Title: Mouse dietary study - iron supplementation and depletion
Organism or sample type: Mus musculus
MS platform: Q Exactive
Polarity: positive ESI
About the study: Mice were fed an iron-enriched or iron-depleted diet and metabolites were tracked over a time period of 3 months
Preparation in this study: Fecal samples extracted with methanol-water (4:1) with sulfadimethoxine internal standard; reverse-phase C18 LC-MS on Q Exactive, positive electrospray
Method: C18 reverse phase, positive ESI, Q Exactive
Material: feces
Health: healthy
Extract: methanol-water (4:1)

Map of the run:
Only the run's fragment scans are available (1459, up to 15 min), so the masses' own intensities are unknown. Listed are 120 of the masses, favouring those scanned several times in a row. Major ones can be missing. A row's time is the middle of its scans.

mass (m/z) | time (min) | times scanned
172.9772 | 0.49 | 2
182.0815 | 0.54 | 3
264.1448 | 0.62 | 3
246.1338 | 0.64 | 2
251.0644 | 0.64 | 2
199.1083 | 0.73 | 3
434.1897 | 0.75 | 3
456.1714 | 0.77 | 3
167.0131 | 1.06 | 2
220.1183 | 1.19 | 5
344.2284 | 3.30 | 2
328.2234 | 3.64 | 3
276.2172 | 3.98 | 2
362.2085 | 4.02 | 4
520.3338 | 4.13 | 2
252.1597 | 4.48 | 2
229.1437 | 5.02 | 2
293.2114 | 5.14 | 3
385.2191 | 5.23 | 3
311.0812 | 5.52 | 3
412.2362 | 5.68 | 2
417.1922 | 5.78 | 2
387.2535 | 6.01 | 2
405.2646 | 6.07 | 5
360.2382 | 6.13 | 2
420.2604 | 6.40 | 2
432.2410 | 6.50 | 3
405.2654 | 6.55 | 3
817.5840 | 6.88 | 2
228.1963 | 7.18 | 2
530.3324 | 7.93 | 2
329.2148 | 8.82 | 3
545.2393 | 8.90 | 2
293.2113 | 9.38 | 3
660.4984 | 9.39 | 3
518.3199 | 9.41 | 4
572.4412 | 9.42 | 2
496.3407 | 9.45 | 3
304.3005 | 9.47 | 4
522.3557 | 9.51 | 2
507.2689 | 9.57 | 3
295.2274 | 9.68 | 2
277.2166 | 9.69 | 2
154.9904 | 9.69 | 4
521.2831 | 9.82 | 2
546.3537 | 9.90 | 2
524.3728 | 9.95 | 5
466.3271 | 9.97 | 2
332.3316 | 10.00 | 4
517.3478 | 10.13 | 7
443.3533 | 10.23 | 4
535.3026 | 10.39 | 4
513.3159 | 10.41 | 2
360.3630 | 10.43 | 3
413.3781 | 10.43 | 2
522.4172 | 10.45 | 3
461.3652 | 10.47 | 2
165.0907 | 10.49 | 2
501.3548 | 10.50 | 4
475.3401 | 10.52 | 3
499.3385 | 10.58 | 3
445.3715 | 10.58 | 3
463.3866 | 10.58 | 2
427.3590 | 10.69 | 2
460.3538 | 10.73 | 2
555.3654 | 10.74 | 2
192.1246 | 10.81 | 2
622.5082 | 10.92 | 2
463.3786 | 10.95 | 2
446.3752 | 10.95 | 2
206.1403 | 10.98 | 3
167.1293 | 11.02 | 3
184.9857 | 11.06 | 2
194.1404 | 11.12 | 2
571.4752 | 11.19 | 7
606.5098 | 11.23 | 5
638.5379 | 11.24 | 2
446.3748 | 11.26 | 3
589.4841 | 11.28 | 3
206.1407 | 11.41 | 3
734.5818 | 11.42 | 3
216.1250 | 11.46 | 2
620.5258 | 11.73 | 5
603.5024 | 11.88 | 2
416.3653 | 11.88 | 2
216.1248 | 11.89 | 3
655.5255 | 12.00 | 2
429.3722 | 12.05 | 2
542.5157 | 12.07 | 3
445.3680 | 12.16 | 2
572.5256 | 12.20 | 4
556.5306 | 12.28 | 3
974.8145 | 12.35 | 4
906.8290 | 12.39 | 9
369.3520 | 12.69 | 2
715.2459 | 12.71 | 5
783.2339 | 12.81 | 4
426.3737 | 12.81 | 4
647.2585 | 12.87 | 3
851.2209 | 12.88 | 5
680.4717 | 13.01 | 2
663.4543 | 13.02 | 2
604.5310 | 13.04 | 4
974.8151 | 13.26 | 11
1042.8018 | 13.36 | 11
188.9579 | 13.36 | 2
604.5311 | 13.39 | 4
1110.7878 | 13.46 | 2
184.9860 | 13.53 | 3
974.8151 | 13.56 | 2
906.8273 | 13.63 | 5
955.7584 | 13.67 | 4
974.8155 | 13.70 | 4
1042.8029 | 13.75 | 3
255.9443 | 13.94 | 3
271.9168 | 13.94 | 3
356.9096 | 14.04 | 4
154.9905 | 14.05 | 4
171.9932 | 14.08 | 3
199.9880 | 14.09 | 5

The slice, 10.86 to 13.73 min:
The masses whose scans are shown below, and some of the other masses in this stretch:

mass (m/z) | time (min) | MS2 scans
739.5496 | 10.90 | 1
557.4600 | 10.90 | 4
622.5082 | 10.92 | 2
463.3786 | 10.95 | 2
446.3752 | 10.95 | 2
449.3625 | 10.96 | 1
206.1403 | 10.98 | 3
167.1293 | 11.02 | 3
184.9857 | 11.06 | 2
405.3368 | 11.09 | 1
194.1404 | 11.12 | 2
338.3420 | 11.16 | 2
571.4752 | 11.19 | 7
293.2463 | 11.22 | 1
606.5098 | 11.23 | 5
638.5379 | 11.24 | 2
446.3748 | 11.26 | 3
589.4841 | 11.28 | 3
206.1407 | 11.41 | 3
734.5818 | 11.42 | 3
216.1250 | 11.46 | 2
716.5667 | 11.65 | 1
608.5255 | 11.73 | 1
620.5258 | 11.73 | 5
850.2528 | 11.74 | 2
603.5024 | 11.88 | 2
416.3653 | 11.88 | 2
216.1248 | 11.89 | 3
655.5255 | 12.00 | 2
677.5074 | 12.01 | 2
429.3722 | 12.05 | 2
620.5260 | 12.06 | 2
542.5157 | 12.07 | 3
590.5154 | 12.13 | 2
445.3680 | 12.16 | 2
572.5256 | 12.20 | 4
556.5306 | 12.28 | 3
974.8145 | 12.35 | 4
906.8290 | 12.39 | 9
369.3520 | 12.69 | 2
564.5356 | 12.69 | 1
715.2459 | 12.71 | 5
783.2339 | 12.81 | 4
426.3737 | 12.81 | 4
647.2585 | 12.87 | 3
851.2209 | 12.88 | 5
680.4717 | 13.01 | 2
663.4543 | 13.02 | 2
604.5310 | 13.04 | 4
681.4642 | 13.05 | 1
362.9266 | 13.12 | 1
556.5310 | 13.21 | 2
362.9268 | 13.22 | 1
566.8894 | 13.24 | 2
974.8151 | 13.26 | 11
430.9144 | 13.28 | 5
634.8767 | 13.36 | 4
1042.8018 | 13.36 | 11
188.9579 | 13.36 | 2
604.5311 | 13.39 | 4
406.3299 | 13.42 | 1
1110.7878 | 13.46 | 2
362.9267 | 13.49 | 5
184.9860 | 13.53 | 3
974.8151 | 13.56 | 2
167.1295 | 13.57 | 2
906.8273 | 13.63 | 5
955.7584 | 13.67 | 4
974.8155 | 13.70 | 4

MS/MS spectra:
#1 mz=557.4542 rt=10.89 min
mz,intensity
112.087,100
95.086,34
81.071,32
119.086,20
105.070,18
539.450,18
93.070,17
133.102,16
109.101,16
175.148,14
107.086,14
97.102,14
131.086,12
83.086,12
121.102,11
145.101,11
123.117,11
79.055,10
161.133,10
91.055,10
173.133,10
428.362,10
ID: Ion formula probably C36H61O4+. The call may need more than this one scan. (p = 0.58)

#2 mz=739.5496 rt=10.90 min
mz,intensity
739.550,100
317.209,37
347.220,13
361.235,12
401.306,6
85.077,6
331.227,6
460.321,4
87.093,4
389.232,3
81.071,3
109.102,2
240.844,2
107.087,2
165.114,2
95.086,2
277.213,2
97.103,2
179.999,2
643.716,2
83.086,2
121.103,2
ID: Small ions: 109.102 C8H13+, 87.093 C4H11N2+. No formula scored well. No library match.

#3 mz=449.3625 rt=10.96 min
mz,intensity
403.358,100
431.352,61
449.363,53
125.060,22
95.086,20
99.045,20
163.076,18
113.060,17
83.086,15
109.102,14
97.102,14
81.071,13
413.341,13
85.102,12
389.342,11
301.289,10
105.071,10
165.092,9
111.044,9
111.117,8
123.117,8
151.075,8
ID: Composition C28H49O4+; not identified further. (p = 0.94)

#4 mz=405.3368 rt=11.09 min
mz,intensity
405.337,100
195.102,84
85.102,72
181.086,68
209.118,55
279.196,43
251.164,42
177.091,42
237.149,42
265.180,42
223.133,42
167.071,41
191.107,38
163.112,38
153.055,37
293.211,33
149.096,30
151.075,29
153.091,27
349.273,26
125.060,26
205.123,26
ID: Ion formula probably C26H45O3+. (p = 0.65)

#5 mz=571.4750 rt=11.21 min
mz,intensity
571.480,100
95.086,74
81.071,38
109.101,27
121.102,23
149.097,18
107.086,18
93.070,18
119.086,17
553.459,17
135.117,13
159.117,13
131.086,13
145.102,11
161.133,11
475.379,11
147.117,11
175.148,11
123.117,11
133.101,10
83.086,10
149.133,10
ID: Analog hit: DG 36:6 | [M+H]+ | delta -42.0106 | -C2H2O. That gives C37H62O4 ([M+H]+). The link is tentative.

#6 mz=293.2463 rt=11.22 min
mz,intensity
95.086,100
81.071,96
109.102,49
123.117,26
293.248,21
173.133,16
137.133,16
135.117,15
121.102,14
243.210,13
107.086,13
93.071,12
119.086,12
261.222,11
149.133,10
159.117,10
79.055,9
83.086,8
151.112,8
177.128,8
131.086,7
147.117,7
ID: Composition C19H33O2+; not identified further. (p = 1.00)

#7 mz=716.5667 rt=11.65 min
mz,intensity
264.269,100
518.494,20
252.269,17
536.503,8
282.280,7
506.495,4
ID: Probably HexCer 34:1;O3, C40H77NO9, as [M+H]+. (p = 0.71)

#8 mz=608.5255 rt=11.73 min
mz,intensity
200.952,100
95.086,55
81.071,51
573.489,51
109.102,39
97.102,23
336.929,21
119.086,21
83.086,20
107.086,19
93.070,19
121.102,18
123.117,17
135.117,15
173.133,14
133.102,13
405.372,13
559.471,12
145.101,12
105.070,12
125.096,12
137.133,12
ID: Precursor loses H2O + NH3 to 573.489. Ion formula probably C37H70NO5+. This ion alone may not settle the call. (p = 0.60)

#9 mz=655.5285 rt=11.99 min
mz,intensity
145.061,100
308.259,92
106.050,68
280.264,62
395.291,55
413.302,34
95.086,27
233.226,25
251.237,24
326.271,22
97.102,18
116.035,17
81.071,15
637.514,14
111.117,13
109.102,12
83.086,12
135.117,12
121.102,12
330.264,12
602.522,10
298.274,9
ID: Likely formula C37H70N2O7 ([M+H]+, ion C37H71N2O7+). (p = 0.98)

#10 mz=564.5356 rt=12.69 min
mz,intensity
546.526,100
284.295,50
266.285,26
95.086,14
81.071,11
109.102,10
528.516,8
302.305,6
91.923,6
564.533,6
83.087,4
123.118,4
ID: Precursor loses H2O to 546.526. Fragments: 546.526 C36H68NO2+, 284.295 C18H38NO+, 266.285 C18H36N+. A weak lead: Cer 36:2;O2, C36H69NO3, [M+H]+. (p = 0.63)

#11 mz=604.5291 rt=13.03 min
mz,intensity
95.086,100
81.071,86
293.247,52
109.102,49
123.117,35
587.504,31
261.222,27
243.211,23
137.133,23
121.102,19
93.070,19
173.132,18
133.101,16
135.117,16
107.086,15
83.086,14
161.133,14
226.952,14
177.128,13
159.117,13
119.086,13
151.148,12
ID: Precursor loses NH3 to 587.504. Likely formula C38H66O4 ([M+NH4]+, ion C38H70NO4+). (p = 0.98).
Candidates for C38H66O4 [M+NH4]+, with the chance of each:
  CCC=CCC=CCC=CCCCCCCCC(=O)OC(C=CCCCCCCCC)CCCCCCCCC(=O)O: 0.05
  CCCCCCC=CCC=CCCCCCCCC(=O)OC(C=CCC=CCCCCCC)CCCCCCC(=O)O: 0.04
  CCCCCC=CCC=CCCCCCCCC(=O)OCCOC(=O)CCCCCCCC=CCC=CCCCCC: 0.04
  CCCCCC(C=CC=CCCCCCCCC(=O)OC)C(C=CC=CCCCCCCCC(=O)OC)CCCCC (in silico): 0.04
  none of these: 0.83

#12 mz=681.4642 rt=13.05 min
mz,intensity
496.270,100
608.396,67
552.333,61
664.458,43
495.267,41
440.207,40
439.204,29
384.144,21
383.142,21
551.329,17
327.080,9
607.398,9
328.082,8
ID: Ion formula probably C42H66O5P+. This ion alone may not settle the call.

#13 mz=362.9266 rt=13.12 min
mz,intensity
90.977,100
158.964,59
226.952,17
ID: Reads as salt cluster ion. (p = 0.94)

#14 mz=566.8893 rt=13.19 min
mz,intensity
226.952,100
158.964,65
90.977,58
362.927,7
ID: Reads as salt cluster ion. (p = 0.80)

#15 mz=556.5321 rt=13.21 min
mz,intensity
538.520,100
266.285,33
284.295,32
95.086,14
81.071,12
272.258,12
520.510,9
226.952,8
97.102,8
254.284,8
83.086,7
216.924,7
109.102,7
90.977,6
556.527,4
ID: Fragment formulas: 538.520 C34H68NO3+, 284.295 C18H38NO+, 272.258 C16H34NO2+, 266.285 C18H36N+, 95.086 C7H11+, 81.071 C6H9+. Probably Cer 34:0;O3, C34H69NO4, as [M+H]+. (p = 0.88)

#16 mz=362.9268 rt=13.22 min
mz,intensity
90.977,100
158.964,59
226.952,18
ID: Reads as salt cluster ion. (p = 0.80)

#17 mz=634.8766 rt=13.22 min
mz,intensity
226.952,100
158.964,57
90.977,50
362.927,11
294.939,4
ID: Reads as salt cluster ion. (p = 0.80)

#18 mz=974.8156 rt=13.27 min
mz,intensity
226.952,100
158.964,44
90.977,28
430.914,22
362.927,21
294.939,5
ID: Reads as salt cluster ion. (p = 0.88)

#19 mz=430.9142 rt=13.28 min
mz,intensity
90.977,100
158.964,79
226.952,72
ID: Reads as salt cluster ion. (p = 0.84)

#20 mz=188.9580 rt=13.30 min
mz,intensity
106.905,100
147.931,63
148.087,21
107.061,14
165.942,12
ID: No formula scored well. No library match.

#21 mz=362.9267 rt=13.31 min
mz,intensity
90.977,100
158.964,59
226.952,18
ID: Reads as salt cluster ion. (p = 0.80)

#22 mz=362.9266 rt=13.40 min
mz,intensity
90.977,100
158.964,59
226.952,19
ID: Reads as salt cluster ion. (p = 0.80)

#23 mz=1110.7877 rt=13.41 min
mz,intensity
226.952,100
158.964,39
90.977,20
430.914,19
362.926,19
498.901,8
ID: Reads as salt cluster ion. (p = 0.89)

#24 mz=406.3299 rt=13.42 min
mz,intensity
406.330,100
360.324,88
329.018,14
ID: Precursor loses CH2O2 to 360.324. Ion formula probably C23H45NNaO3+. A better scan would help confirm this. (p = 0.87).
Candidates for C23H45NO3 [M+Na]+, with the chance of each:
  11-(dodecanoylamino)undecanoic acid, CCCCCCCCCCCC(=O)NCCCCCCCCCCC(=O)O: 0.05
  Serinolamide A, CCCCCCCCCCCCCC=CCCC(=O)N(C)C(CO)COC: 0.03
  none of these: 0.92

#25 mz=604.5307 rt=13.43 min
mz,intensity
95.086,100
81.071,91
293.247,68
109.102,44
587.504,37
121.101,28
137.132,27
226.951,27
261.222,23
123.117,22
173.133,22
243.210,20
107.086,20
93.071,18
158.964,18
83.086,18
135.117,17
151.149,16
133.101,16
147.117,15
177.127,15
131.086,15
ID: Precursor loses NH3 to 587.504. Likely formula C38H66O4 ([M+NH4]+, ion C38H70NO4+). (p = 0.98).
Candidates for C38H66O4 [M+NH4]+, with the chance of each:
  CCC=CCC=CCC=CCCCCCCCC(=O)OC(C=CCCCCCCCC)CCCCCCCCC(=O)O: 0.05
  CCCCCCC=CCC=CCCCCCCCC(=O)OC(C=CCC=CCCCCCC)CCCCCCC(=O)O: 0.04
  CCCCCC=CCC=CCCCCCCCC(=O)OCCOC(=O)CCCCCCCC=CCC=CCCCCC: 0.04
  CCCCCC(C=CC=CCCCCCCCC(=O)OC)C(C=CC=CCCCCCCCC(=O)OC)CCCCC (in silico): 0.04
  none of these: 0.83

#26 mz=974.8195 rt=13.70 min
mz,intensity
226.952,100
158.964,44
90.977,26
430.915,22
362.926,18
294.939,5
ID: Reads as salt cluster ion. (p = 0.88)

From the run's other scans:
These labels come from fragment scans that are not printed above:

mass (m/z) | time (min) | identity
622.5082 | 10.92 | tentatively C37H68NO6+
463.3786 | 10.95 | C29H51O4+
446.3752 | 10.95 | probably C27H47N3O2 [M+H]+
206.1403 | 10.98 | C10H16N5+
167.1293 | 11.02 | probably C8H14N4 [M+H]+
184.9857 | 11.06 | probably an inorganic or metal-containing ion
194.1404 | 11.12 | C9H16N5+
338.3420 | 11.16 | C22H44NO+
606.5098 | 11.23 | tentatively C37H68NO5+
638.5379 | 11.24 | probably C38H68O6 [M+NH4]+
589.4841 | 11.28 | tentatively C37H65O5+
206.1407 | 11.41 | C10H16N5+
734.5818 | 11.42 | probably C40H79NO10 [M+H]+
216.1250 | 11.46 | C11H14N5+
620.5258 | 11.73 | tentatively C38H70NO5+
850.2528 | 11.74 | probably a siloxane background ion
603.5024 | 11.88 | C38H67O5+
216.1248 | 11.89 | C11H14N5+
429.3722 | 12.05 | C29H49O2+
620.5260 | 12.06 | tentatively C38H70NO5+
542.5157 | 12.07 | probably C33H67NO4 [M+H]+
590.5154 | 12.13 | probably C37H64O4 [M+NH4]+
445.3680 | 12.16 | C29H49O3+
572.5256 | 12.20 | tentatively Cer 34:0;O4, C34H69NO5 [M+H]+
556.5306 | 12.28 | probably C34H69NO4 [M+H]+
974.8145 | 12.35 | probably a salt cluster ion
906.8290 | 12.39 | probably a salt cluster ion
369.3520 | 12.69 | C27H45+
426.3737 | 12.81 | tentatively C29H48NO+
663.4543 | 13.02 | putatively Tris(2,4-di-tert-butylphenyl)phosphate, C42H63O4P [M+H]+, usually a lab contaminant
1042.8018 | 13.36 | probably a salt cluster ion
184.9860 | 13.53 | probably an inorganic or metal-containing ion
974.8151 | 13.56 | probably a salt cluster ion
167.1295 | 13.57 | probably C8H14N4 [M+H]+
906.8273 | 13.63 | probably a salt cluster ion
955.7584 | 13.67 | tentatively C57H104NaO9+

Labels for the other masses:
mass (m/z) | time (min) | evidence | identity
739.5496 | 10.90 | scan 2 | unknown
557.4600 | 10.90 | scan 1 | tentatively C36H61O4+
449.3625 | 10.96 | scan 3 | C28H49O4+
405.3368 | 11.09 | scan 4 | tentatively C26H45O3+
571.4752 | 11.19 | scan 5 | probably C37H62O4 [M+H]+
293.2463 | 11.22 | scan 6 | C19H33O2+
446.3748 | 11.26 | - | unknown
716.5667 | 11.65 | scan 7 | likely HexCer 34:1;O3, C40H77NO9 [M+H]+
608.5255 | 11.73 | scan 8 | tentatively C37H70NO5+
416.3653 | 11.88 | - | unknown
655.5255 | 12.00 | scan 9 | probably C37H70N2O7 [M+H]+
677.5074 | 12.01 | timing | probably [M+Na]+ of the molecule that gives 655.5255 (C37H70N2O7)
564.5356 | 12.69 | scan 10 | tentatively Cer 36:2;O2, C36H69NO3 [M+H]+
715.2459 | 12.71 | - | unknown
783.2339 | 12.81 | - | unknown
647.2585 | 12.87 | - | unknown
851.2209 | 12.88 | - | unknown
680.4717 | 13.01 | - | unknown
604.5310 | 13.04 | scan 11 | probably C38H66O4 [M+NH4]+
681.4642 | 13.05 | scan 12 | tentatively C42H66O5P+
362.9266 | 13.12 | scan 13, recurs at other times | probably a salt cluster ion (perhaps background, or a peak's tail)
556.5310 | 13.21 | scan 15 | likely Cer 34:0;O3, C34H69NO4 [M+H]+
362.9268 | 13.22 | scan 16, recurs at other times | probably a salt cluster ion (perhaps background, or a peak's tail)
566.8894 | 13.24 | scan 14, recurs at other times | probably a salt cluster ion (perhaps background, or a peak's tail)
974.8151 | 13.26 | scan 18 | probably a salt cluster ion
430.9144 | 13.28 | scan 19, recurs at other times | probably a salt cluster ion (perhaps background, or a peak's tail)
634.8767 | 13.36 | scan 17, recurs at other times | probably a salt cluster ion (perhaps background, or a peak's tail)
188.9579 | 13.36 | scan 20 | unknown
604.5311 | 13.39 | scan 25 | probably C38H66O4 [M+NH4]+
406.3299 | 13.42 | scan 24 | tentatively C23H45NNaO3+
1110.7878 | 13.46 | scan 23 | probably a salt cluster ion
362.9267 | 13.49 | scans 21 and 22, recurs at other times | probably a salt cluster ion (perhaps background, or a peak's tail)
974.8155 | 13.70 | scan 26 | probably a salt cluster ion

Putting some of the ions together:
- At 12.00 min, 2 masses probably come from one molecule, C37H70N2O7: 655.5255 [M+H]+ and 677.5074 [M+Na]+.